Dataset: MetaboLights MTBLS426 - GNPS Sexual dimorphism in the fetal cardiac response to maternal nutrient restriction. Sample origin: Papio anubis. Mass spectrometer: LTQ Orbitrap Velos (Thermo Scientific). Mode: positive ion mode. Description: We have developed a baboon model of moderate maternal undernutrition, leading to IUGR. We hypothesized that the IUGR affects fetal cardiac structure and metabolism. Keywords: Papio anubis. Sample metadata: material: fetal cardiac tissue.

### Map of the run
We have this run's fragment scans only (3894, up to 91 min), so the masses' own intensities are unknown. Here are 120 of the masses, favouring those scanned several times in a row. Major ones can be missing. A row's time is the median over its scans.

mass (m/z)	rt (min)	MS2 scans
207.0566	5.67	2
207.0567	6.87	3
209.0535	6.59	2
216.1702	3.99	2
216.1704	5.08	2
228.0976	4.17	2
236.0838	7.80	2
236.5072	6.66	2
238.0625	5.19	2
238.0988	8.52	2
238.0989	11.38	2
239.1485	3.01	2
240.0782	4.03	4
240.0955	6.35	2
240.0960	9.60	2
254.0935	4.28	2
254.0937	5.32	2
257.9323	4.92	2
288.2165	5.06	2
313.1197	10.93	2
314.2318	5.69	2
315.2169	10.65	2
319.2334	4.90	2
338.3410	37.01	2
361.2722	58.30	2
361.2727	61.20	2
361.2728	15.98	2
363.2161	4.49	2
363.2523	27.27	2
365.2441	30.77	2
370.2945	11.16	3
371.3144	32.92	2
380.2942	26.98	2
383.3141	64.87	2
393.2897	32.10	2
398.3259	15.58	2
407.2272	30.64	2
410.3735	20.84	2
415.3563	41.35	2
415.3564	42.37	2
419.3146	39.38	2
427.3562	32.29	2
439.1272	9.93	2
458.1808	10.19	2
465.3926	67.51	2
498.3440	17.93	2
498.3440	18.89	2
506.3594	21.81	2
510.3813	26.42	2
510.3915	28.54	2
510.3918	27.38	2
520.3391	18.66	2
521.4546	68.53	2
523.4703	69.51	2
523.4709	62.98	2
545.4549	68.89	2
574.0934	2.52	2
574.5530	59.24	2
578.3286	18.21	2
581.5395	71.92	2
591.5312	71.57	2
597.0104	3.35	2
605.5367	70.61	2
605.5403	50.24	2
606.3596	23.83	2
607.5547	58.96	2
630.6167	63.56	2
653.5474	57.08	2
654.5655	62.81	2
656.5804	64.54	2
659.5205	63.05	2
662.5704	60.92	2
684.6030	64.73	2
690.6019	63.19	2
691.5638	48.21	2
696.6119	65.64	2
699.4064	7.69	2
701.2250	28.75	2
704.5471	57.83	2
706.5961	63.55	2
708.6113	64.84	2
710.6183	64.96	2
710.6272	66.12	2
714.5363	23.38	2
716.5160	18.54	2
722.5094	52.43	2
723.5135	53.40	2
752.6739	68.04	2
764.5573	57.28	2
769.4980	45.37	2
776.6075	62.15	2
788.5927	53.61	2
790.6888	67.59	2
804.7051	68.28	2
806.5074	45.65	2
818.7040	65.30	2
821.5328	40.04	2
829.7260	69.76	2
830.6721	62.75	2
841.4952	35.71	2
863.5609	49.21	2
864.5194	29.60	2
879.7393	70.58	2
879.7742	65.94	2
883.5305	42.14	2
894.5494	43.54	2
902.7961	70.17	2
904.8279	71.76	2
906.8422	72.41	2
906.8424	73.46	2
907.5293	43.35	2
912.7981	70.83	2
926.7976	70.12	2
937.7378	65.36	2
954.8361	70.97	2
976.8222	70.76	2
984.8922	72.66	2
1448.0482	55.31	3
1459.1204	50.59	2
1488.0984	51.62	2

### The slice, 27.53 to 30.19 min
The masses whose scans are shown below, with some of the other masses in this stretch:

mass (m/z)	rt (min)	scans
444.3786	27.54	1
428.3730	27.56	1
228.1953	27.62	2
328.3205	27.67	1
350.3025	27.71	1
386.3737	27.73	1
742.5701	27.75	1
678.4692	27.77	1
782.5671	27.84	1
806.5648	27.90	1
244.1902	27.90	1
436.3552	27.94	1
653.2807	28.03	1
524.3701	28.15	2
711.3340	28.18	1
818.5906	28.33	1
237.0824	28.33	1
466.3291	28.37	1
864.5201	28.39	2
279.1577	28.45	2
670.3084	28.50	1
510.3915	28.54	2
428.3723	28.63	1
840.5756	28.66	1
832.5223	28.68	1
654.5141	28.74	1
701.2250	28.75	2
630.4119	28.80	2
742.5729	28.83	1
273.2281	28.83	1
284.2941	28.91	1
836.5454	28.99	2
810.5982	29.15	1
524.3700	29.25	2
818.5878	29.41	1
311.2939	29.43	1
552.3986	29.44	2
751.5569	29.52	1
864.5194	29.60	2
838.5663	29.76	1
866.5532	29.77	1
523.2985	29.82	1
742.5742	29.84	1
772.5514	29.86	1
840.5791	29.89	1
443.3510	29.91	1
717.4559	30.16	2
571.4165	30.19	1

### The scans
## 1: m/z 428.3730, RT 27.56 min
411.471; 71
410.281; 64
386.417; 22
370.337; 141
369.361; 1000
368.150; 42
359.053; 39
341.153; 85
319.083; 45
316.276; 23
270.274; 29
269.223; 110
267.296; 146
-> Best ion formula, uncertain: C25H50NO4+. (p = 0.80)

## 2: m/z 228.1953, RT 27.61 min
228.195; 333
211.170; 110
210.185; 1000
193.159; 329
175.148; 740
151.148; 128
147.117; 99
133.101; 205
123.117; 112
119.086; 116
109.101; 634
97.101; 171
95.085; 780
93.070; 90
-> The ion is C13H26NO2+. (p = 1.00).
Fragment ions: 228.195 C13H26NO2+ precursor; 211.170 C13H23O2+ (NH3 lost); 210.185 C13H24NO+ (H2O lost); 193.159 C13H21O+ (H2O + NH3 lost); 175.148 C13H19+ (2 H2O + NH3 lost); 151.148 C11H19+ (C2H7NO2 lost); 147.117 C11H15+; 133.101 C10H13+; 123.117 C9H15+; 119.086 C9H11+; 109.101 C8H13+; 97.101 C7H13+; 95.085 C7H11+; 93.070 C7H9+

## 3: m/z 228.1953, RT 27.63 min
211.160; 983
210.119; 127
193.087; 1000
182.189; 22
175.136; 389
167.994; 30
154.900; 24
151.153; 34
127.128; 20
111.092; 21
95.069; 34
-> Best ion formula, uncertain: C13H26NO2+. Some main peaks are unassigned, so the spectrum may be mixed.

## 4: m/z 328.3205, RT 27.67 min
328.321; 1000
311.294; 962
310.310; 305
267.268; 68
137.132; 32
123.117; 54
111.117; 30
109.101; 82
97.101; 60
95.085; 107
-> [M+H]+ of C20H41NO2; probably NAE 18:0, CCCCCCCCCCCCCCCCCC(=O)NCCO or a near isomer. (p = 0.70).
Fragment ions: 328.321 C20H42NO2+ precursor; 311.294 C20H39O2+ (NH3 lost); 310.310 C20H40NO+ (H2O lost); 267.268 C18H35O+ (C2H7NO lost); 123.117 C9H15+; 109.101 C8H13+; 97.101 C7H13+; 95.085 C7H11+

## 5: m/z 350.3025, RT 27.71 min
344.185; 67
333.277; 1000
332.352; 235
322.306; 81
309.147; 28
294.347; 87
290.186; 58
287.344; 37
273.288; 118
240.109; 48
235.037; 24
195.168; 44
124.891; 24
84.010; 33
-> Appears at about the same time as scan 4, and the two masses fit one molecule, C20H41NO2, as [M+H]+ there and [M+Na]+ here. The ion is then C20H41NNaO2+.
Fragment ions: 333.277 C20H38NaO2+ (NH3 lost); 322.306 C19H41NNaO+ (CO lost)

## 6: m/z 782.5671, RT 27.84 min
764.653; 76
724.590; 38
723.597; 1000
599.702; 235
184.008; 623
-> Best ion formula, uncertain: C44H81NO8P+.

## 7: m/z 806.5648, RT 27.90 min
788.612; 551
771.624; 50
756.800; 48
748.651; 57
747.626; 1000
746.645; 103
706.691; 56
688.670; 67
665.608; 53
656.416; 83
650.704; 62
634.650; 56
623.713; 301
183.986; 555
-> Best ion formula, uncertain: C44H82NNaO8P+. Another ion of the same compound would help confirm this. Some main peaks are unassigned, so the spectrum may be mixed.

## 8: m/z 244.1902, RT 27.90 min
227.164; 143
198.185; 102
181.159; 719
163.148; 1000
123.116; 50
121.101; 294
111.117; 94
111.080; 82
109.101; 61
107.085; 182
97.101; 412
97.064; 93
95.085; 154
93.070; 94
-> The ion is C13H26NO3+. (p = 1.00).
Fragment ions: 227.164 C13H23O3+ (NH3 lost); 198.185 C12H24NO+ (CH2O2 lost); 181.159 C12H21O+ (CH5NO2 lost); 163.148 C12H19+; 123.116 C9H15+; 121.101 C9H13+; 111.117 C8H15+; 111.080 C7H11O+; 109.101 C8H13+; 107.085 C8H11+; 97.101 C7H13+; 97.064 C6H9O+; 95.085 C7H11+; 93.070 C7H9+

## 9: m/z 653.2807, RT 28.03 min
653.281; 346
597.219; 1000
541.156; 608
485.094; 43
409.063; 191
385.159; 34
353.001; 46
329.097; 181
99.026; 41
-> Formula only (level 4): C36H39F3N2O6, [M+H]+.
Fragment ions: 653.281 C36H40F3N2O6+ precursor; 597.219 C32H32F3N2O6+ (C4H8 lost); 541.156 C28H24F3N2O6+; 485.094 C24H16F3N2O6+; 99.026 C2H5F2O2+

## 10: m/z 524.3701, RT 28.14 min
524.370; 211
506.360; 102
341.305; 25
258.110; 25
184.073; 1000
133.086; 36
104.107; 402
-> Level 3: LPC 18:0 | C26H54NO7P | [M+H]+. The spectrum gives chain length, not branching or attachment site.
Fragment ions: 524.370 C26H55NO7P+ precursor; 506.360 C26H53NO6P+ (H2O lost); 184.073 C5H15NO4P+; 104.107 C5H14NO+

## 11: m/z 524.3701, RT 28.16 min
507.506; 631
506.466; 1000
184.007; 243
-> The ion is C26H55NO7P+. Some main peaks are unassigned, so the spectrum may be mixed.

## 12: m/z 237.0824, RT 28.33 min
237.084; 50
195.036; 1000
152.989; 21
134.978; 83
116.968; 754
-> Likely inorganic or metal-containing ion. (p = 0.93)

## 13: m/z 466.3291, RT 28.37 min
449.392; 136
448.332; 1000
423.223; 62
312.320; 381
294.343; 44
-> Best ion formula, uncertain: C23H49NO6P+. A better scan would help confirm this. Some main peaks are unassigned, so the spectrum may be mixed.

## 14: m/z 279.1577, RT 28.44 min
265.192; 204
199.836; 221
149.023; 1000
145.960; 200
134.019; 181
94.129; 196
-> C16H23O4+; most likely C16H22O4 as [M+H]+. No structure assigned.

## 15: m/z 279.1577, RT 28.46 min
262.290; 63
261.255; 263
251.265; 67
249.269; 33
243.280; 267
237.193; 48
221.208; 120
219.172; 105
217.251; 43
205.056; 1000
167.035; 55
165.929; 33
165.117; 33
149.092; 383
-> Best ion formula, uncertain: C16H23O4+. A better scan would help confirm this. Some main peaks are unassigned, so the spectrum may be mixed.

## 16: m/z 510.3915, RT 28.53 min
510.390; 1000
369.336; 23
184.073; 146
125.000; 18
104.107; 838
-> C26H57NO6P+; most likely C26H56NO6P as [M+H]+. No structure assigned. (p = 0.97).
Fragment ions: 510.390 C26H57NO6P+ precursor; 184.073 C5H15NO4P+; 104.107 C5H14NO+

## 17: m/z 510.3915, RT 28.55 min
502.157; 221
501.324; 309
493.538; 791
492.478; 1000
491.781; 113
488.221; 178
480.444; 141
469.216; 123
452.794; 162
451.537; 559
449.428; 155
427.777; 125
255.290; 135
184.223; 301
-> The ion is C26H57NO6P+. A better scan would help confirm this. Some main peaks are unassigned, so the spectrum may be mixed.

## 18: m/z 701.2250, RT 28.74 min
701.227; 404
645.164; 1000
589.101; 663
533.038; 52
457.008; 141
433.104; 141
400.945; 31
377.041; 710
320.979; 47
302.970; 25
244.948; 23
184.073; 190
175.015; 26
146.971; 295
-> Mass differences fit C4H8 to 645.164. Formula candidates: C34H39FN2O11P+ 0.81; C25H42N4O17P+ 0.16. Top candidate: [M+H]+ of C34H38FN2O11P. Assuming C34H39FN2O11P+: fragments: 645.164 C30H31FN2O11P+, 589.101 C26H23FN2O11P+, 533.038 C22H15FN2O11P+, 184.073 C5H15NO4P+. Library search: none.

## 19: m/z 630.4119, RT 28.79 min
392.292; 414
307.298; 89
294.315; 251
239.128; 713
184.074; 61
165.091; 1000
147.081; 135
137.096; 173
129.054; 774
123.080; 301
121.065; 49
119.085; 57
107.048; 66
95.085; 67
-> Best ion formula, uncertain: C33H61NO8P+. Another ion of the same compound would help confirm this. (p = 0.70).
Fragment ions: 392.292 C20H43NO4P+; 307.298 C21H39O+; 294.315 C20H40N+; 239.128 C13H19O4+; 184.074 C5H15NO4P+; 165.091 C10H13O2+; 147.081 C10H11O+; 137.096 C9H13O+; 129.054 C6H9O3+; 123.080 C8H11O+; 121.065 C8H9O+; 119.085 C9H11+; 107.048 C7H7O+; 95.085 C7H11+

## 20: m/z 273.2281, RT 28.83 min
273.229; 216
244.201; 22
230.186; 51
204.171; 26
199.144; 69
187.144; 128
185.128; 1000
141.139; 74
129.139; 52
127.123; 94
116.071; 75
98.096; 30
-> C13H29N4O2+; most likely C13H28N4O2 as [M+H]+. No structure assigned. (p = 0.70).
Fragment ions: 273.229 C13H29N4O2+ precursor; 230.186 C11H24N3O2+ (C2H5N lost); 199.144 C10H19N2O2+ (C3H10N2 lost); 187.144 C9H19N2O2+ (C4H10N2 lost); 185.128 C9H17N2O2+ (C4H12N2 lost); 141.139 C8H17N2+; 129.139 C7H17N2+; 127.123 C7H15N2+; 116.071 C5H10NO2+

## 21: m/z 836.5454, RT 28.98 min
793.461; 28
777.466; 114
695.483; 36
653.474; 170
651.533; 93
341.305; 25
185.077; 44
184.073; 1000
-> [M+H]+ of C46H78NO10P; a weak lead is CCCc1oc(CCCCCCCCC(=O)OCC(COP(=O)([O-])OCC[N+](C)(C)C)OC(=O)CCCC=CCC=CCC=CCC=CCCCCCO)c(C)c1C or something close to it. (p = 0.51).
Fragment ions: 777.466 C43H70O10P+ (C3H9N lost); 184.073 C5H15NO4P+

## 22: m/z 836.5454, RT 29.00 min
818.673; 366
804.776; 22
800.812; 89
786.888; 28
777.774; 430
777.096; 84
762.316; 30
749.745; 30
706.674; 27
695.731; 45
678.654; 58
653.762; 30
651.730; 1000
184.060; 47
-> The ion is C46H79NO10P+. A better scan would help confirm this. Some main peaks are unassigned, so the spectrum may be mixed.

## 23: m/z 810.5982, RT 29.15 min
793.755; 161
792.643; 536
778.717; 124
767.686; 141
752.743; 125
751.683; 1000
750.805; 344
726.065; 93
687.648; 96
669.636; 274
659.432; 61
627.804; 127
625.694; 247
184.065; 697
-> Best ion formula, uncertain: C46H85NO8P+. Some main peaks are unassigned, so the spectrum may be mixed.

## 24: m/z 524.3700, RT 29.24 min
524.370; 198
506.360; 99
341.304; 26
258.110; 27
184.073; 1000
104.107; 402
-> Level 3: LPC 18:0 | C26H54NO7P | [M+H]+. Branching and the place of the chain on the backbone are not determined.
Fragment ions: 524.370 C26H55NO7P+ precursor; 506.360 C26H53NO6P+ (H2O lost); 184.073 C5H15NO4P+; 104.107 C5H14NO+

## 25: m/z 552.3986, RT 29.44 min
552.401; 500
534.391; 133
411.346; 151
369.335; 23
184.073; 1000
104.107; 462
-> [M+H]+ of LPC 20:0, C28H58NO7P (rule-based lipid annotation).
Fragment ions: 552.401 C28H59NO7P+ precursor; 534.391 C28H57NO6P+ (H2O lost); 411.346 C25H47O4+; 184.073 C5H15NO4P+; 104.107 C5H14NO+

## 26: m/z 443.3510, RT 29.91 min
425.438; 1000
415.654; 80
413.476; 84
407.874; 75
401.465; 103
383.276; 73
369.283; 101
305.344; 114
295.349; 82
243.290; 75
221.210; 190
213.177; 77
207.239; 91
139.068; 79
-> Best ion formula, uncertain: C29H47O3+. Some main peaks are unassigned, so the spectrum may be mixed.

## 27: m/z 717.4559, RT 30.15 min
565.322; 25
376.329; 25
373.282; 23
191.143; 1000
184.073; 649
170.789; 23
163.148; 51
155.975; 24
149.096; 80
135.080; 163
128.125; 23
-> Fragments with one fitting formula: 163.148 C12H19+, 149.096 C10H13O+, 135.080 C9H11O+. Formula candidates: C33H71N2O10P2+ 0.12. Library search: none.

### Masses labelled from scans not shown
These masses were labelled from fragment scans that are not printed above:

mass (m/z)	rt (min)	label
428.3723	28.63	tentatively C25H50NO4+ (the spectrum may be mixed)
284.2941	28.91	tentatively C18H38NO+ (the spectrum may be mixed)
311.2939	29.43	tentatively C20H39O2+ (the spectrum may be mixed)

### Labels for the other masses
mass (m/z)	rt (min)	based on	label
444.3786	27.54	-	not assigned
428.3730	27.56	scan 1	tentatively C25H50NO4+
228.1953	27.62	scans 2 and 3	C13H26NO2+
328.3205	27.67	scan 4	likely NAE 18:0 or an isomer, C20H41NO2 [M+H]+
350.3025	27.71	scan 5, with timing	probably [M+Na]+ of the molecule that gives 328.3205 (likely NAE 18:0 or an isomer)
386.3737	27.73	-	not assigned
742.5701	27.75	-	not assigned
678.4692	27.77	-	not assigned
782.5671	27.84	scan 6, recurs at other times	tentatively C44H81NO8P+ (perhaps background, or a peak's tail)
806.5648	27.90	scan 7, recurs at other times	tentatively C44H82NNaO8P+ (the spectrum may be mixed) (perhaps background, or a peak's tail)
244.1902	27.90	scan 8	C13H26NO3+
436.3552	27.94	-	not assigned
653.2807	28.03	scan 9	probably C36H39F3N2O6 [M+H]+
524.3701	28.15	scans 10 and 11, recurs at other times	LPC 18:0, C26H54NO7P [M+H]+ (perhaps background, or a peak's tail)
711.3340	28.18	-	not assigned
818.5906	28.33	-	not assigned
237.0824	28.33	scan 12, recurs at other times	probably an inorganic or metal-containing ion (perhaps background, or a peak's tail)
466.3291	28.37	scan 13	tentatively C23H49NO6P+ (the spectrum may be mixed)
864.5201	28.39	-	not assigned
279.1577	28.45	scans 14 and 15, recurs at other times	probably C16H22O4 [M+H]+ (perhaps background, or a peak's tail)
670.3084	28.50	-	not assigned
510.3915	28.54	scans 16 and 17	probably C26H56NO6P [M+H]+
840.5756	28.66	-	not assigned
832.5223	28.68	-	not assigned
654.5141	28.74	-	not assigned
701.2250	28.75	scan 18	not assigned
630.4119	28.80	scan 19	tentatively C33H61NO8P+
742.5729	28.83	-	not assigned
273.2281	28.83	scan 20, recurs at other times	probably C13H28N4O2 [M+H]+ (perhaps background, or a peak's tail)
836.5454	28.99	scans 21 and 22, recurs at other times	tentatively CCCc1oc(CCCCCCCCC(=O)OCC(COP(=O)([O-])OCC[N+](C)(C)C)OC(=O)CCCC=CCC=CCC=CCC=CCCCCCO)c(C)c1C or an isomer, C46H78NO10P [M+H]+ (perhaps background, or a peak's tail)
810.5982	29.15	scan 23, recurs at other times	tentatively C46H85NO8P+ (the spectrum may be mixed) (perhaps background, or a peak's tail)
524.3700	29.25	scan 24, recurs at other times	LPC 18:0, C26H54NO7P [M+H]+ (perhaps background, or a peak's tail)
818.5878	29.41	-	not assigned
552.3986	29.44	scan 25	LPC 20:0, C28H58NO7P [M+H]+
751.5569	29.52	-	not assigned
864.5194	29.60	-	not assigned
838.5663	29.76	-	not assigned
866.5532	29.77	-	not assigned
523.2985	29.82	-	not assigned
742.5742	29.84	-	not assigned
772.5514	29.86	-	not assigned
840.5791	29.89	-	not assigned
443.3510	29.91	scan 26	tentatively C29H47O3+ (the spectrum may be mixed)
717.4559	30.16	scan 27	not assigned
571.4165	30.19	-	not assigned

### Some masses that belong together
- At 27.67 min, 2 masses probably come from one molecule, likely NAE 18:0 or an isomer (C20H41NO2): 328.3205 [M+H]+ and 350.3025 [M+Na]+.